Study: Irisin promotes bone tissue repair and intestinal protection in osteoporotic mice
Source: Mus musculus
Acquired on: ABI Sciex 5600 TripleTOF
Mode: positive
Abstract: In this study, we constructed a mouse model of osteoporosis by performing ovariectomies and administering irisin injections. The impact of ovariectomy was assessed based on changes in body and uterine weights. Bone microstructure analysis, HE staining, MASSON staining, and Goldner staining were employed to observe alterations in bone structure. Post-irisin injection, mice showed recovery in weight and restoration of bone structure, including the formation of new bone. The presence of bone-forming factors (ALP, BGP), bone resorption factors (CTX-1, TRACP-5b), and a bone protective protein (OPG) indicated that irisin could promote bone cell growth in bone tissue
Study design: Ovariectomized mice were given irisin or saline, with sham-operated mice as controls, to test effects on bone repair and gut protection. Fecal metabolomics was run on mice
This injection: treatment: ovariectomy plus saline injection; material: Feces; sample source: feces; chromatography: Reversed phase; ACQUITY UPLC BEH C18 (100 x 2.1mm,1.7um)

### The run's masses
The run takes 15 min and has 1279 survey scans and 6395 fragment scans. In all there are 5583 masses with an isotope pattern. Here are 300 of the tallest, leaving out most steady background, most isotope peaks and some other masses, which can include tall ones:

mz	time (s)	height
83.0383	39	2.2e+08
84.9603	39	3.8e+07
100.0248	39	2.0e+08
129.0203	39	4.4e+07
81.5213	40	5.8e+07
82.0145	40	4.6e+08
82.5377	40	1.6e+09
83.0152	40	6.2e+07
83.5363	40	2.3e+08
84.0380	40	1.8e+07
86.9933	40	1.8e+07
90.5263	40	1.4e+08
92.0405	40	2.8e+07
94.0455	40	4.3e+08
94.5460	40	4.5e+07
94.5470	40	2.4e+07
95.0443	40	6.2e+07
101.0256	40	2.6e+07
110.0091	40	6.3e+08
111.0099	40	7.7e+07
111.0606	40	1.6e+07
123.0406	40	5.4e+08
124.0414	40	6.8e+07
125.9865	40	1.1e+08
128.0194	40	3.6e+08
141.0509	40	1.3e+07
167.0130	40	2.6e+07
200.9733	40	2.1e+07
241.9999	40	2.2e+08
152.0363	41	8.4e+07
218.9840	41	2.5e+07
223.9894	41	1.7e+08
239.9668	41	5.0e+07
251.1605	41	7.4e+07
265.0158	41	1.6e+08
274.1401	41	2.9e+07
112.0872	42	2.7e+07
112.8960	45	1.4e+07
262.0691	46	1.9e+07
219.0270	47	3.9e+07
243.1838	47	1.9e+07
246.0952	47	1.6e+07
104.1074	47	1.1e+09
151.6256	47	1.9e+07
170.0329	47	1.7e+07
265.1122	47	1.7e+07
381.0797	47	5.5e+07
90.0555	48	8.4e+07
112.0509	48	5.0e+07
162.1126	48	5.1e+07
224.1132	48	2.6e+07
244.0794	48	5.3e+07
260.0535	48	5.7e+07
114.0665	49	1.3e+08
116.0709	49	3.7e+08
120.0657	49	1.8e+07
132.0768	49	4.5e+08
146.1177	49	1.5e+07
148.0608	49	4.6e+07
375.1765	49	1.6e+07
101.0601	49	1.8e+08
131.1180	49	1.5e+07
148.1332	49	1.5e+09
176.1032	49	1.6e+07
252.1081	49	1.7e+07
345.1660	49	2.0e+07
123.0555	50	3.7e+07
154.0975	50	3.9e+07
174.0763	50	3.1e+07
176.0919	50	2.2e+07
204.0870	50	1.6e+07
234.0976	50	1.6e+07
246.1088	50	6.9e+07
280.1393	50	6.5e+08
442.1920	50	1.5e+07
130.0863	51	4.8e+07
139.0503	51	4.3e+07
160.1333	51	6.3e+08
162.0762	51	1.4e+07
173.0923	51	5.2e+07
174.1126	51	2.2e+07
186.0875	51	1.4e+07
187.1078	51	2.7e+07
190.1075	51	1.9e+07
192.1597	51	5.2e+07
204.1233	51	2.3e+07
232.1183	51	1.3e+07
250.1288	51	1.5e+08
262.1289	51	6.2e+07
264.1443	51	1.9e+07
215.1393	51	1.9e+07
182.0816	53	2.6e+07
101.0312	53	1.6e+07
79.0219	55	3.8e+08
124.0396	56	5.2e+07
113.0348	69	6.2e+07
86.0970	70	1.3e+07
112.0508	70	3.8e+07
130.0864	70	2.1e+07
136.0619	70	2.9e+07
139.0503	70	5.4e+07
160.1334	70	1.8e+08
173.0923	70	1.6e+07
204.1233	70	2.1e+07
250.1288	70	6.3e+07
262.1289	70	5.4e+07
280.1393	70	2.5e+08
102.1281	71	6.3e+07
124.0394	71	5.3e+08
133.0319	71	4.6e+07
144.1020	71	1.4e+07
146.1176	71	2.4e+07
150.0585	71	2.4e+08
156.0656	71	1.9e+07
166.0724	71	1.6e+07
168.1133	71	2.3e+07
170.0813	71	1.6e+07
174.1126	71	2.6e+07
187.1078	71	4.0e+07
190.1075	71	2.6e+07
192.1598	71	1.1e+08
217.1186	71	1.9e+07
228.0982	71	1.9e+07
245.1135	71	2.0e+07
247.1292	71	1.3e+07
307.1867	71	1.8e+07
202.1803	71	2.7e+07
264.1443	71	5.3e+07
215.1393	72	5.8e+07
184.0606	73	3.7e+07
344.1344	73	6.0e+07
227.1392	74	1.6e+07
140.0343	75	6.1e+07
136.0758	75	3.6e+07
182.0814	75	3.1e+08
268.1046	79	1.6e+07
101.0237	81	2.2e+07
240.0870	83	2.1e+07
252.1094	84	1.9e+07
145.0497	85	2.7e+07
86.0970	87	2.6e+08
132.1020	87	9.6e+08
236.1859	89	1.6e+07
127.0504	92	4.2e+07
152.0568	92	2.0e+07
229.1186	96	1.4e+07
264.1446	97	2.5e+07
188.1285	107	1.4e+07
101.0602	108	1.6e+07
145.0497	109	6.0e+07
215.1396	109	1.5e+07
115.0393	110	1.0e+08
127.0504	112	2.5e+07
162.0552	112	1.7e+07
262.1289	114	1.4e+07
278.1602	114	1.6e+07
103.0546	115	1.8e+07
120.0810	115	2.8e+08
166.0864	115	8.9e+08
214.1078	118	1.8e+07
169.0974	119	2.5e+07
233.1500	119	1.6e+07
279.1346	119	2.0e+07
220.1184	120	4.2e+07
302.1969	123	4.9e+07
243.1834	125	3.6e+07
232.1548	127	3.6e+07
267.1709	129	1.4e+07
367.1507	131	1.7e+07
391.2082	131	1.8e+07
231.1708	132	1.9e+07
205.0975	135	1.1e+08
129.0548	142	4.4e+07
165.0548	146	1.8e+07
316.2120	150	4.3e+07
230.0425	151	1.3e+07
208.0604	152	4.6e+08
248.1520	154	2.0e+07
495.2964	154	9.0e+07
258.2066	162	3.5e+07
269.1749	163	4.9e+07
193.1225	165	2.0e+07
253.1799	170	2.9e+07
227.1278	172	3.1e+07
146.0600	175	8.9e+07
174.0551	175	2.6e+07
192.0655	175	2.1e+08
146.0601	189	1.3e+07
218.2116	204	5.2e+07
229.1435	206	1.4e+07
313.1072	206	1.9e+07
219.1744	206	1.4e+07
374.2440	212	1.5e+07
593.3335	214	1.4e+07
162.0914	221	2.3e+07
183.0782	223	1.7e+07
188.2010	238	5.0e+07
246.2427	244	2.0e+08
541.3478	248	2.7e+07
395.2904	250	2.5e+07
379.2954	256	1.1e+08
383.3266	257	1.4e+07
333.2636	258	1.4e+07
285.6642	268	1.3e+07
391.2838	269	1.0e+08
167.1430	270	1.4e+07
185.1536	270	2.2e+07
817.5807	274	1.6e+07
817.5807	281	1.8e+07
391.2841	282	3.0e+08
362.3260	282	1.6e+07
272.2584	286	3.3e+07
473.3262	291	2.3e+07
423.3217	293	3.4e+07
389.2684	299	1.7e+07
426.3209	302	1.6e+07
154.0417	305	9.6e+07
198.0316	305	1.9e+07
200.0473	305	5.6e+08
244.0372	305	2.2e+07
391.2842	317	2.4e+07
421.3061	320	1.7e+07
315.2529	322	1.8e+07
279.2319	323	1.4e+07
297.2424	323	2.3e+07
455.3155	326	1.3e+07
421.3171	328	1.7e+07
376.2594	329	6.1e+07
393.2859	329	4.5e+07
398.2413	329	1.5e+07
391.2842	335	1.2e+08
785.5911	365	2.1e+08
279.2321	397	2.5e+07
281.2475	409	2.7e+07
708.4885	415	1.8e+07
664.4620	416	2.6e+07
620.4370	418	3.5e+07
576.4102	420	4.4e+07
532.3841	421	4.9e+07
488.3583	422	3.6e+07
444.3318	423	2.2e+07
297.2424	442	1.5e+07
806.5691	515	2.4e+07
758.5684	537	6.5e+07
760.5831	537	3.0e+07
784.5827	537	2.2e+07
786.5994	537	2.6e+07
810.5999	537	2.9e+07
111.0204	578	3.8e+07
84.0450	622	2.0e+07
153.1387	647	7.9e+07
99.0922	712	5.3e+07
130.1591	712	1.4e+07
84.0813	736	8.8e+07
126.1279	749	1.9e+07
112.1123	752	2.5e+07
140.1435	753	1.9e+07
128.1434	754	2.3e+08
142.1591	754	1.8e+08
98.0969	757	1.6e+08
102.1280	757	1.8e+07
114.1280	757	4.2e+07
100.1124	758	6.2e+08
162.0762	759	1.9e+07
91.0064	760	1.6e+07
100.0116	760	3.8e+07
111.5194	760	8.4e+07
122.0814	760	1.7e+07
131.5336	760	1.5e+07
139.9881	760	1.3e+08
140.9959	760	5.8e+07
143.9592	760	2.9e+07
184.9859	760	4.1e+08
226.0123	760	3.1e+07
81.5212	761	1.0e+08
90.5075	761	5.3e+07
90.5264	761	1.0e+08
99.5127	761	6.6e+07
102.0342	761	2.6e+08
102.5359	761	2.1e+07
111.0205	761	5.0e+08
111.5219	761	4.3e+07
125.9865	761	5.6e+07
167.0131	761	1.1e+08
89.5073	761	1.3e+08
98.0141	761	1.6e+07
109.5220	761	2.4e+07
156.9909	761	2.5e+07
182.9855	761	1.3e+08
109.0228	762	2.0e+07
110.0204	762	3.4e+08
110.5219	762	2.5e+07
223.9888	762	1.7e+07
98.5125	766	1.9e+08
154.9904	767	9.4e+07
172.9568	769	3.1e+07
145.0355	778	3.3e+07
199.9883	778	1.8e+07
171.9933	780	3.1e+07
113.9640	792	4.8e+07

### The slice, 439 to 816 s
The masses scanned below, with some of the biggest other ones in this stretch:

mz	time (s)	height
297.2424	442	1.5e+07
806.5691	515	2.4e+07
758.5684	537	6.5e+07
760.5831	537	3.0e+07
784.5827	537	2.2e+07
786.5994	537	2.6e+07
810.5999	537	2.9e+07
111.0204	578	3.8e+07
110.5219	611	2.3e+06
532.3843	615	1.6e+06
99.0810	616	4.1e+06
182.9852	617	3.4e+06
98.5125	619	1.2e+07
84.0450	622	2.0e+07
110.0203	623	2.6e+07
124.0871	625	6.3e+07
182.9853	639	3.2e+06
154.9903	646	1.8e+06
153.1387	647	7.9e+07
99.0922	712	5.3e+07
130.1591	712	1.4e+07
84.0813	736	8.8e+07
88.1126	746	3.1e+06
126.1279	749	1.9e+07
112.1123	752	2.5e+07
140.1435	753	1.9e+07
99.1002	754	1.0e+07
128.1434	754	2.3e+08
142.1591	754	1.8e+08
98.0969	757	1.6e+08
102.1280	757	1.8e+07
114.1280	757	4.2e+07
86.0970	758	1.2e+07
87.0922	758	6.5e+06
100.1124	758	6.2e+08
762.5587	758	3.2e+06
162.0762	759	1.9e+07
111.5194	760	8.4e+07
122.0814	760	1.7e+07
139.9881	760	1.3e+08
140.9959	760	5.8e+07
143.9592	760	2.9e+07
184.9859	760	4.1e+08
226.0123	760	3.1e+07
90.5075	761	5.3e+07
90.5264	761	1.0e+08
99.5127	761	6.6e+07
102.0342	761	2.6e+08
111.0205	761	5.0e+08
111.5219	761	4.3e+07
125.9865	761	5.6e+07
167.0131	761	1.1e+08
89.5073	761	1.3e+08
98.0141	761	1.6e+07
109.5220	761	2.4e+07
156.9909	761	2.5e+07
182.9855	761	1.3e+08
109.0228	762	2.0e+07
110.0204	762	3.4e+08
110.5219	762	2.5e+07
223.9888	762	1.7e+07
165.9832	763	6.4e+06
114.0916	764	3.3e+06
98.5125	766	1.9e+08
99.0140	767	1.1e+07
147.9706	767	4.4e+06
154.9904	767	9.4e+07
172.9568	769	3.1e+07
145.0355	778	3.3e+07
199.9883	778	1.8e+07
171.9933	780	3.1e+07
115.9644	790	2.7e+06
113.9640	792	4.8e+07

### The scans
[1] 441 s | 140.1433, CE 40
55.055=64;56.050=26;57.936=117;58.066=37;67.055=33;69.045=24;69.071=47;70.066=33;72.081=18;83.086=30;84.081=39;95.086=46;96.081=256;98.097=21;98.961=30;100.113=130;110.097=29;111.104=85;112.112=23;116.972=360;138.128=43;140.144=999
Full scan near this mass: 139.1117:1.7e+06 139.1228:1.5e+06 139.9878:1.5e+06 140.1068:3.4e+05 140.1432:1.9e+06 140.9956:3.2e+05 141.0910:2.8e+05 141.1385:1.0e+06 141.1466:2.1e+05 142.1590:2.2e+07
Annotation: Composition C9H18N+; not identified further. The spectrum may be mixed.
Fragment ions:
  140.144 C9H18N+ (precursor)
  112.112 C7H14N+ loss of C2H4
  110.097 C7H12N+ loss of C2H6
  100.113 C6H14N+ loss of C3H4
  98.097 C6H12N+ loss of C3H6
  96.081 C6H10N+ loss of C3H8
  95.086 C7H11+ loss of C2H7N
  84.081 C5H10N+ loss of C4H8
  83.086 C6H11+ loss of C3H7N
  72.081 C4H10N+ loss of C5H8
  70.066 C4H8N+ loss of C5H10
  69.071 C5H9+ loss of C4H9N
  67.055 C5H7+ loss of C4H11N
  58.066 C3H8N+ loss of C6H10
  56.050 C3H6N+ loss of C6H12
  55.055 C4H7+ loss of C5H11N

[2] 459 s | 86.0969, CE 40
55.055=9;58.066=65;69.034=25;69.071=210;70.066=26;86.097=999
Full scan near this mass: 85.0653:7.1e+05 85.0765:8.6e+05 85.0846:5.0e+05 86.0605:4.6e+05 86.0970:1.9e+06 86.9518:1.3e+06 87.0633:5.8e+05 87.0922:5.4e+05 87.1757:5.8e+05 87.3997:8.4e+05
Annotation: Likely formula C5H11N ([M+H]+, ion C5H12N+).
Fragment ions:
  86.097 C5H12N+ (precursor)
  70.066 C4H8N+ loss of CH4
  69.071 C5H9+ loss of NH3
  58.066 C3H8N+ loss of C2H4
  55.055 C4H7+ loss of CH5N
Candidates for C5H11N [M+H]+, with the chance of each:
  Piperidine, C1CCNCC1 40%
  3-methylbutan-1-imine, CC(C)CC=N 10%
  2-methylbutan-1-imine, CCC(C)C=N 4%
  not listed 46%

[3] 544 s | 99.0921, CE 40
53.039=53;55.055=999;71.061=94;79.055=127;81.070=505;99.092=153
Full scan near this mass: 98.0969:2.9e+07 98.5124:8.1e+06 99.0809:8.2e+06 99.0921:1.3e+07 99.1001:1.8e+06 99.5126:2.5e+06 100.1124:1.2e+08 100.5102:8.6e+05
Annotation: Best ion formula, uncertain: C5H11N2+. The spectrum may be mixed.
Fragment ions:
  99.092 C5H11N2+ (precursor)
  71.061 C3H7N2+ loss of C2H4
  55.055 C4H7+ loss of CH4N2
  53.039 C4H5+ loss of CH6N2

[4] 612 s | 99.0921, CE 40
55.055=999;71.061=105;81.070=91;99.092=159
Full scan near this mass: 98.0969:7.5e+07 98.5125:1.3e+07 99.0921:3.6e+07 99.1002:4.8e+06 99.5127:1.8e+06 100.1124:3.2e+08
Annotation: Best ion formula, uncertain: C5H11N2+.
Fragment ions:
  99.092 C5H11N2+ (precursor)
  71.061 C3H7N2+ loss of C2H4
  55.055 C4H7+ loss of CH4N2

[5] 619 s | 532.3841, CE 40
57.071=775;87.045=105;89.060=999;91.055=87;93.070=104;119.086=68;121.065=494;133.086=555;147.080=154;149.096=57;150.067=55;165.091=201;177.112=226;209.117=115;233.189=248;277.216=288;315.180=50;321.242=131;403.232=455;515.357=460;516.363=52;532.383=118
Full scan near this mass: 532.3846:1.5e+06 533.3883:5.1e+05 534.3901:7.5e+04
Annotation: Tentatively CC(C)(C)CC(C)(C)c1ccc(OCCOCCOCCOCCOCCOCCOCCO)cc1 or a related isomer (C28H50O8, [M+NH4]+). Class: Benzene and substituted derivatives.
Fragment ions:
  532.383 C28H54NO8+ (precursor)
  209.117 C12H17O3+
  165.091 C10H13O2+
  149.096 C10H13O+
  147.080 C10H11O+
  121.065 C8H9O+
  119.086 C9H11+
  93.070 C7H9+
  91.055 C7H7+
  87.045 C4H7O2+
  57.071 C4H9+
Candidates for C28H50O8 [M+NH4]+, with the chance of each:
  CC(C)(C)CC(C)(C)c1ccc(OCCOCCOCCOCCOCCOCCOCCO)cc1 44%
  not listed 56%

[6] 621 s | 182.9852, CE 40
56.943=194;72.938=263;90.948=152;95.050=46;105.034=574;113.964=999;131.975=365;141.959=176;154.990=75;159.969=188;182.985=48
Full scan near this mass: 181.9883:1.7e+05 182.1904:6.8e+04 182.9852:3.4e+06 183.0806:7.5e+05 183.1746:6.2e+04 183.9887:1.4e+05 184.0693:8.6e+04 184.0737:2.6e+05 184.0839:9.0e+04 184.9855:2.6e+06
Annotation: Likely inorganic or metal-containing ion.

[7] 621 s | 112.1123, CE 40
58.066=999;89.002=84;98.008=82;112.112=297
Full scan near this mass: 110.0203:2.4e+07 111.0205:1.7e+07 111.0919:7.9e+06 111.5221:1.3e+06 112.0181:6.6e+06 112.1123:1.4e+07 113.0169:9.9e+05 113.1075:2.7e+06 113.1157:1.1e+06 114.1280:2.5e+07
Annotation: Best ion formula, uncertain: C7H14N+.
Fragment ions:
  112.112 C7H14N+ (precursor)
  58.066 C3H8N+ loss of C4H6
Candidates, with the chance of each:
  1,1-dimethyl-3,6-dihydro-2H-pyridin-1-ium, C[N+]1(C)CC=CCC1 as [M]+ 17%
  1-ethyl-3,6-dihydro-2H-pyridine, CCN1CC=CCC1 as [M+H]+ 10%
  not listed 73%

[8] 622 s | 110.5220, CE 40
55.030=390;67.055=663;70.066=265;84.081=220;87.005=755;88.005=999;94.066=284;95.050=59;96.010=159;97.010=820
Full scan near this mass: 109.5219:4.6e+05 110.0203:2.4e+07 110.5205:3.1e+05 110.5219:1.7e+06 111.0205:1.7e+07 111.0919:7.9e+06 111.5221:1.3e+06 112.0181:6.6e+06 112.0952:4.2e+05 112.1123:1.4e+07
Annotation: Unknown. The spectrum may be mixed.

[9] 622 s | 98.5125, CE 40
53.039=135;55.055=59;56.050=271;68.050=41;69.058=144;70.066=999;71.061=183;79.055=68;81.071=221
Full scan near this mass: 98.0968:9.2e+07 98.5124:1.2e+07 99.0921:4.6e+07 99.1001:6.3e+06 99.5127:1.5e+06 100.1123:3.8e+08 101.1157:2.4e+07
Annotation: No confident match or formula. The spectrum may be mixed.

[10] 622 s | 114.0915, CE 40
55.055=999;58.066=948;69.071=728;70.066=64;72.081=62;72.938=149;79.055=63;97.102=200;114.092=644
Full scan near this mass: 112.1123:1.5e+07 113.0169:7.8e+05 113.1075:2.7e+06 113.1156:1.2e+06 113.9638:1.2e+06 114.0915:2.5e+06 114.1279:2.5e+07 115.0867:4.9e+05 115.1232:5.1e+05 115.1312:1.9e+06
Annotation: [M+H]+ of C6H11NO, probably Caprolactam, OC1=NCCCCC1. The spectrum may be mixed.
Fragment ions:
  114.092 C6H12NO+ (precursor)
  79.055 C6H7+ loss of H2O + NH3
  72.081 C4H10N+ loss of C2H2O
  70.066 C4H8N+ loss of C2H4O
  69.071 C5H9+ loss of CH3NO
  58.066 C3H8N+ loss of C3H4O
  55.055 C4H7+ loss of C2H5NO
Candidates for C6H11NO [M+H]+, with the chance of each:
  Caprolactam, OC1=NCCCCC1 77%
  not listed 23%

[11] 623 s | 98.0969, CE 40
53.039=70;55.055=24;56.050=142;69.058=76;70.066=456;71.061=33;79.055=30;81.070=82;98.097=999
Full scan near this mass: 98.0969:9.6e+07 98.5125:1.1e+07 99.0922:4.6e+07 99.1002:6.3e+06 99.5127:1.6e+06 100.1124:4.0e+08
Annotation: Likely formula C6H11N ([M+H]+, ion C6H12N+).
Fragment ions:
  98.097 C6H12N+ (precursor)
  81.070 C6H9+ loss of NH3
  70.066 C4H8N+ loss of C2H4
  56.050 C3H6N+ loss of C3H6
  55.055 C4H7+ loss of C2H5N
  53.039 C4H5+ loss of C2H7N

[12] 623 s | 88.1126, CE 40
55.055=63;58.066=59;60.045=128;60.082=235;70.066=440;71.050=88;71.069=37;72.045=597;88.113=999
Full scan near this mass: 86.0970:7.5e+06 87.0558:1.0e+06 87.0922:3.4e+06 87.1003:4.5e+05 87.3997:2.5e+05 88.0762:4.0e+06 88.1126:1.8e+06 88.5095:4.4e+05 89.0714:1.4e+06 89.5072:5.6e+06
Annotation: Precursor loses C2H4 to 60.082. Low-mass fragments fit 60.082 C3H10N+, 58.066 C3H8N+. The spectrum may be mixed.

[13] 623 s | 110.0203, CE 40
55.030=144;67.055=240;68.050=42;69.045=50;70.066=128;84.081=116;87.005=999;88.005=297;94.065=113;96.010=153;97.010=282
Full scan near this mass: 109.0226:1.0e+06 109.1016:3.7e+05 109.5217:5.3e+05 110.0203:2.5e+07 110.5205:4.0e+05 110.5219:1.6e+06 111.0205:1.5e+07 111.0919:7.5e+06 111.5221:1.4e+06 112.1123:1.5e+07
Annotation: Unknown.

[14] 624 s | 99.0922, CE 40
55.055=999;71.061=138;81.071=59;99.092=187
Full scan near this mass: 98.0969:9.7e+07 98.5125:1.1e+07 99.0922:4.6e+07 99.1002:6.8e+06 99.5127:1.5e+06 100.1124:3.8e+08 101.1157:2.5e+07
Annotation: Best ion formula, uncertain: C5H11N2+.
Fragment ions:
  99.092 C5H11N2+ (precursor)
  71.061 C3H7N2+ loss of C2H4
  55.055 C4H7+ loss of CH4N2

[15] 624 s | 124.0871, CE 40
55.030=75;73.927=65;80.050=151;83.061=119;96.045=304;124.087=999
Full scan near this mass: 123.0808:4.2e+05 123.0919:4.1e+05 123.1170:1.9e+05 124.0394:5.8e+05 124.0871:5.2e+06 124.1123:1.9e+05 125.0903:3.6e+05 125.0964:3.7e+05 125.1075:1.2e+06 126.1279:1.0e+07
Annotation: Composition C6H10N3+; not identified further.

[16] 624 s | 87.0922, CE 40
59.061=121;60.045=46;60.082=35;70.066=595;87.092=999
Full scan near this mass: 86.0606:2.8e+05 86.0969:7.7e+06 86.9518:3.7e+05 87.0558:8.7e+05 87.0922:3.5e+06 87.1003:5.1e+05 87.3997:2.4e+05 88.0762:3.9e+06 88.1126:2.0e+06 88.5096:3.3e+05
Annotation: Precursor loses NH3 to 70.066, C2H4 to 59.061. Tentative formulas, best first: C4H11N2+ 0.87. Top candidate: [M+H]+ of C4H10N2. If C4H11N2+: peaks explained: 70.066 C4H8N+, 60.082 C3H10N+, 59.061 C2H7N2+.

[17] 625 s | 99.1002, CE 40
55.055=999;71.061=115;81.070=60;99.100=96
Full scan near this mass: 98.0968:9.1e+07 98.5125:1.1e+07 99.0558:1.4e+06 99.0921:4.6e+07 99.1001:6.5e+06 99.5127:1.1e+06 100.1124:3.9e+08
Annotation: Unknown. The spectrum may be mixed.

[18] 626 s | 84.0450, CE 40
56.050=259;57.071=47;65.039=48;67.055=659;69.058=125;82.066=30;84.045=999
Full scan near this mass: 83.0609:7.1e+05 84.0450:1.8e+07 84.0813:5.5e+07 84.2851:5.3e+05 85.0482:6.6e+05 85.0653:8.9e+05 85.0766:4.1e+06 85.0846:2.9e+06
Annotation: Precursor loses CO to 56.050. The spectrum may be mixed.

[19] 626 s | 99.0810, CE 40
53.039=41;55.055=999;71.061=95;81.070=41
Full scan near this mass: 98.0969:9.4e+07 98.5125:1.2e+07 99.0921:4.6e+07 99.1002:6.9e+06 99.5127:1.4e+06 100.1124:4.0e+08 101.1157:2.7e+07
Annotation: Likely formula C6H10O ([M+H]+, ion C6H11O+). The spectrum may be mixed.
Fragment ions:
  81.070 C6H9+ loss of H2O
  55.055 C4H7+ loss of C2H4O
  53.039 C4H5+ loss of C2H6O
Candidates for C6H10O [M+H]+, with the chance of each:
  Mesityl oxide, CC(=O)C=C(C)C 41%
  2-Methyl-2-pentenal, CCC=C(C)C=O 5%
  4-Methyl-2-pentenal, CC(C)C=CC=O 3%
  not listed 51%

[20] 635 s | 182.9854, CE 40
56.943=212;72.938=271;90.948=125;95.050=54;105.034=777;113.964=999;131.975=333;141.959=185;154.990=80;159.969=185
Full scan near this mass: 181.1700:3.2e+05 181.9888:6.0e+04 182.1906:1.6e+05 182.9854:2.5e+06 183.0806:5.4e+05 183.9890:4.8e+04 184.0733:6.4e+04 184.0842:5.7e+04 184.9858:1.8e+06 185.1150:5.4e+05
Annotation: Likely inorganic or metal-containing ion.

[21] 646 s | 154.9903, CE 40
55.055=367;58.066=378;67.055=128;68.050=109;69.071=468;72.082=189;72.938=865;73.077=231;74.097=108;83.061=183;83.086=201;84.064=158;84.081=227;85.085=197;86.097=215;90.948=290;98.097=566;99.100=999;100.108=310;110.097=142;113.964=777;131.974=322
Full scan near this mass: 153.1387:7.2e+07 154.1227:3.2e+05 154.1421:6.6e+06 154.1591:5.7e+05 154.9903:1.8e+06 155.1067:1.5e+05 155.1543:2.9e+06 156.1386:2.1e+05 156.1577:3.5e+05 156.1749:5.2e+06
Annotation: Unknown. The spectrum may be mixed.

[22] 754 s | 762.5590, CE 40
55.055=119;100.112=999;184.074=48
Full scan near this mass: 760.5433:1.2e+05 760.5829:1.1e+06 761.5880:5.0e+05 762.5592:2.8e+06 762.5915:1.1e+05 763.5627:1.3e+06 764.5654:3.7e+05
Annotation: Low-mass fragments fit 100.112 C6H14N+, 55.055 C4H7+.

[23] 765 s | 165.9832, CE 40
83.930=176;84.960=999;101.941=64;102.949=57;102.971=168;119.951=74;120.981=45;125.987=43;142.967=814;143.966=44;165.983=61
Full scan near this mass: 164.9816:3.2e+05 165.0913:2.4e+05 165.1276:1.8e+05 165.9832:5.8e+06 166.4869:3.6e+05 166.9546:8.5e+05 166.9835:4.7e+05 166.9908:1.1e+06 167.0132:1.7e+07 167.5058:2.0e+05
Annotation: Likely inorganic or metal-containing ion.

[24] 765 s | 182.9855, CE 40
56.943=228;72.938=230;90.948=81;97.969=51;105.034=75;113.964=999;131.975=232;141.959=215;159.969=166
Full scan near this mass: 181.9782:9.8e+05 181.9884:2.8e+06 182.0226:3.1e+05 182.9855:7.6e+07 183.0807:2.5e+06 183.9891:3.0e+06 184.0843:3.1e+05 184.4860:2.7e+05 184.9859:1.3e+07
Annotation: Likely inorganic or metal-containing ion.

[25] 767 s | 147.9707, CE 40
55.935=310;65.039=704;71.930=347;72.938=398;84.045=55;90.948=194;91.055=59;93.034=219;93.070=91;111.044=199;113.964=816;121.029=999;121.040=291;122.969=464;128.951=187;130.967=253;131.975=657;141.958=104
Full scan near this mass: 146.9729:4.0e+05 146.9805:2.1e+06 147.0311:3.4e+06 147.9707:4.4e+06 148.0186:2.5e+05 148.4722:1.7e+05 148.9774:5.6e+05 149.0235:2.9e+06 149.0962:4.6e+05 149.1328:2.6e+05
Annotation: Precursor loses C2H5NO2 to 72.938.

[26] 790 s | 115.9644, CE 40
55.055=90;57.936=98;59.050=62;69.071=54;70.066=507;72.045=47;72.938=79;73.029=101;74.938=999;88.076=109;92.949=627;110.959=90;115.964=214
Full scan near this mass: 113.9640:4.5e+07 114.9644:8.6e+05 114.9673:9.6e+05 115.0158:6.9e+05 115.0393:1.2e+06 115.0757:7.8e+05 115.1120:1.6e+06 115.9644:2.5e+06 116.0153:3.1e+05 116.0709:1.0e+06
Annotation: Reads as nickel adduct ion (NiC2H4NO+).

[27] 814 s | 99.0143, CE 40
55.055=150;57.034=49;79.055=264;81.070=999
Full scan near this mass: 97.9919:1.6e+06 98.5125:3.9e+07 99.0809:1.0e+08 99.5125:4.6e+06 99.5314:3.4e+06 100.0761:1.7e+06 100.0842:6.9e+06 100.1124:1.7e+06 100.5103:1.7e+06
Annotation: Not annotated. The spectrum may be mixed.

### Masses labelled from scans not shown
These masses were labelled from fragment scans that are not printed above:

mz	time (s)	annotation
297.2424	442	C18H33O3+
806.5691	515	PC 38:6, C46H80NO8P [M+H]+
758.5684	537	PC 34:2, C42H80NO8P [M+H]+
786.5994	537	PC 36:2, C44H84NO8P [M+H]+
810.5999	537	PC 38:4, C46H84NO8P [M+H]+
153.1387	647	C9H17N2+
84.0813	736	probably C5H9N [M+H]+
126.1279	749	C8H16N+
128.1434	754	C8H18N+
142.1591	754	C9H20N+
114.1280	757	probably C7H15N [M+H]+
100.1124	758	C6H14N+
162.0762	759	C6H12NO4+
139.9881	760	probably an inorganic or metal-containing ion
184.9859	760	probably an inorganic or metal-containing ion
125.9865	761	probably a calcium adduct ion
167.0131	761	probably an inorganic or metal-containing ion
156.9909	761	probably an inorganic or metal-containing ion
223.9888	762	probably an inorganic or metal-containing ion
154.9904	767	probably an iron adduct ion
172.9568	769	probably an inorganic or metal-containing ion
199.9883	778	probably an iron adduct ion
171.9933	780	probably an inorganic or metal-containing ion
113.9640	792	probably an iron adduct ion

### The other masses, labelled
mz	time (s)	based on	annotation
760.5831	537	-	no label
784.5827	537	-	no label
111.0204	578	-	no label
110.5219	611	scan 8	no label
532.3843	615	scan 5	tentatively CC(C)(C)CC(C)(C)c1ccc(OCCOCCOCCOCCOCCOCCOCCO)cc1 or an isomer, C28H50O8 [M+NH4]+, usually a lab contaminant
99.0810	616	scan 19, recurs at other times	probably C6H10O [M+H]+ (the spectrum may be mixed) (perhaps background, or a peak's tail)
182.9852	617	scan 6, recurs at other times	probably an inorganic or metal-containing ion (perhaps background, or a peak's tail)
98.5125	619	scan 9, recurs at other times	no label (perhaps background, or a peak's tail)
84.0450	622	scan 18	no label
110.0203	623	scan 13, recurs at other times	no label (perhaps background, or a peak's tail)
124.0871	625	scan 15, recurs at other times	probably C6H10N3+ (perhaps background, or a peak's tail)
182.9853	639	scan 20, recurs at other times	probably an inorganic or metal-containing ion (perhaps background, or a peak's tail)
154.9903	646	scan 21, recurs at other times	no label (perhaps background, or a peak's tail)
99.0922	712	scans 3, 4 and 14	tentatively C5H11N2+ (the spectrum may be mixed)
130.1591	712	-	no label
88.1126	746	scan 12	no label
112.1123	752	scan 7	tentatively C7H14N+
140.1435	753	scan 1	C9H18N+ (the spectrum may be mixed)
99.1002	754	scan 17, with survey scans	probably an isotope peak of 98.0969
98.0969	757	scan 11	probably C6H11N [M+H]+
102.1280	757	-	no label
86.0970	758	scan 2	probably C5H11N [M+H]+
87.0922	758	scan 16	no label
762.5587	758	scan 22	no label
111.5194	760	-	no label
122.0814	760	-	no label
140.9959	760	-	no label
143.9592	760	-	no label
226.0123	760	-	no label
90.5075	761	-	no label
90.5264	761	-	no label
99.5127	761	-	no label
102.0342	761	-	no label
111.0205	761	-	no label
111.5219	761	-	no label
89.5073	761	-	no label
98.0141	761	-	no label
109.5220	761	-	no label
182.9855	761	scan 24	probably an inorganic or metal-containing ion
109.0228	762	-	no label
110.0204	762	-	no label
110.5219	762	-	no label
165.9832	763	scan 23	probably an inorganic or metal-containing ion
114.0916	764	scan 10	likely Caprolactam, C6H11NO [M+H]+ (the spectrum may be mixed), usually a lab contaminant
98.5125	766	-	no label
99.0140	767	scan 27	no label
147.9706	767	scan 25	no label
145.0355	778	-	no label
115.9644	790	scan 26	probably a nickel adduct ion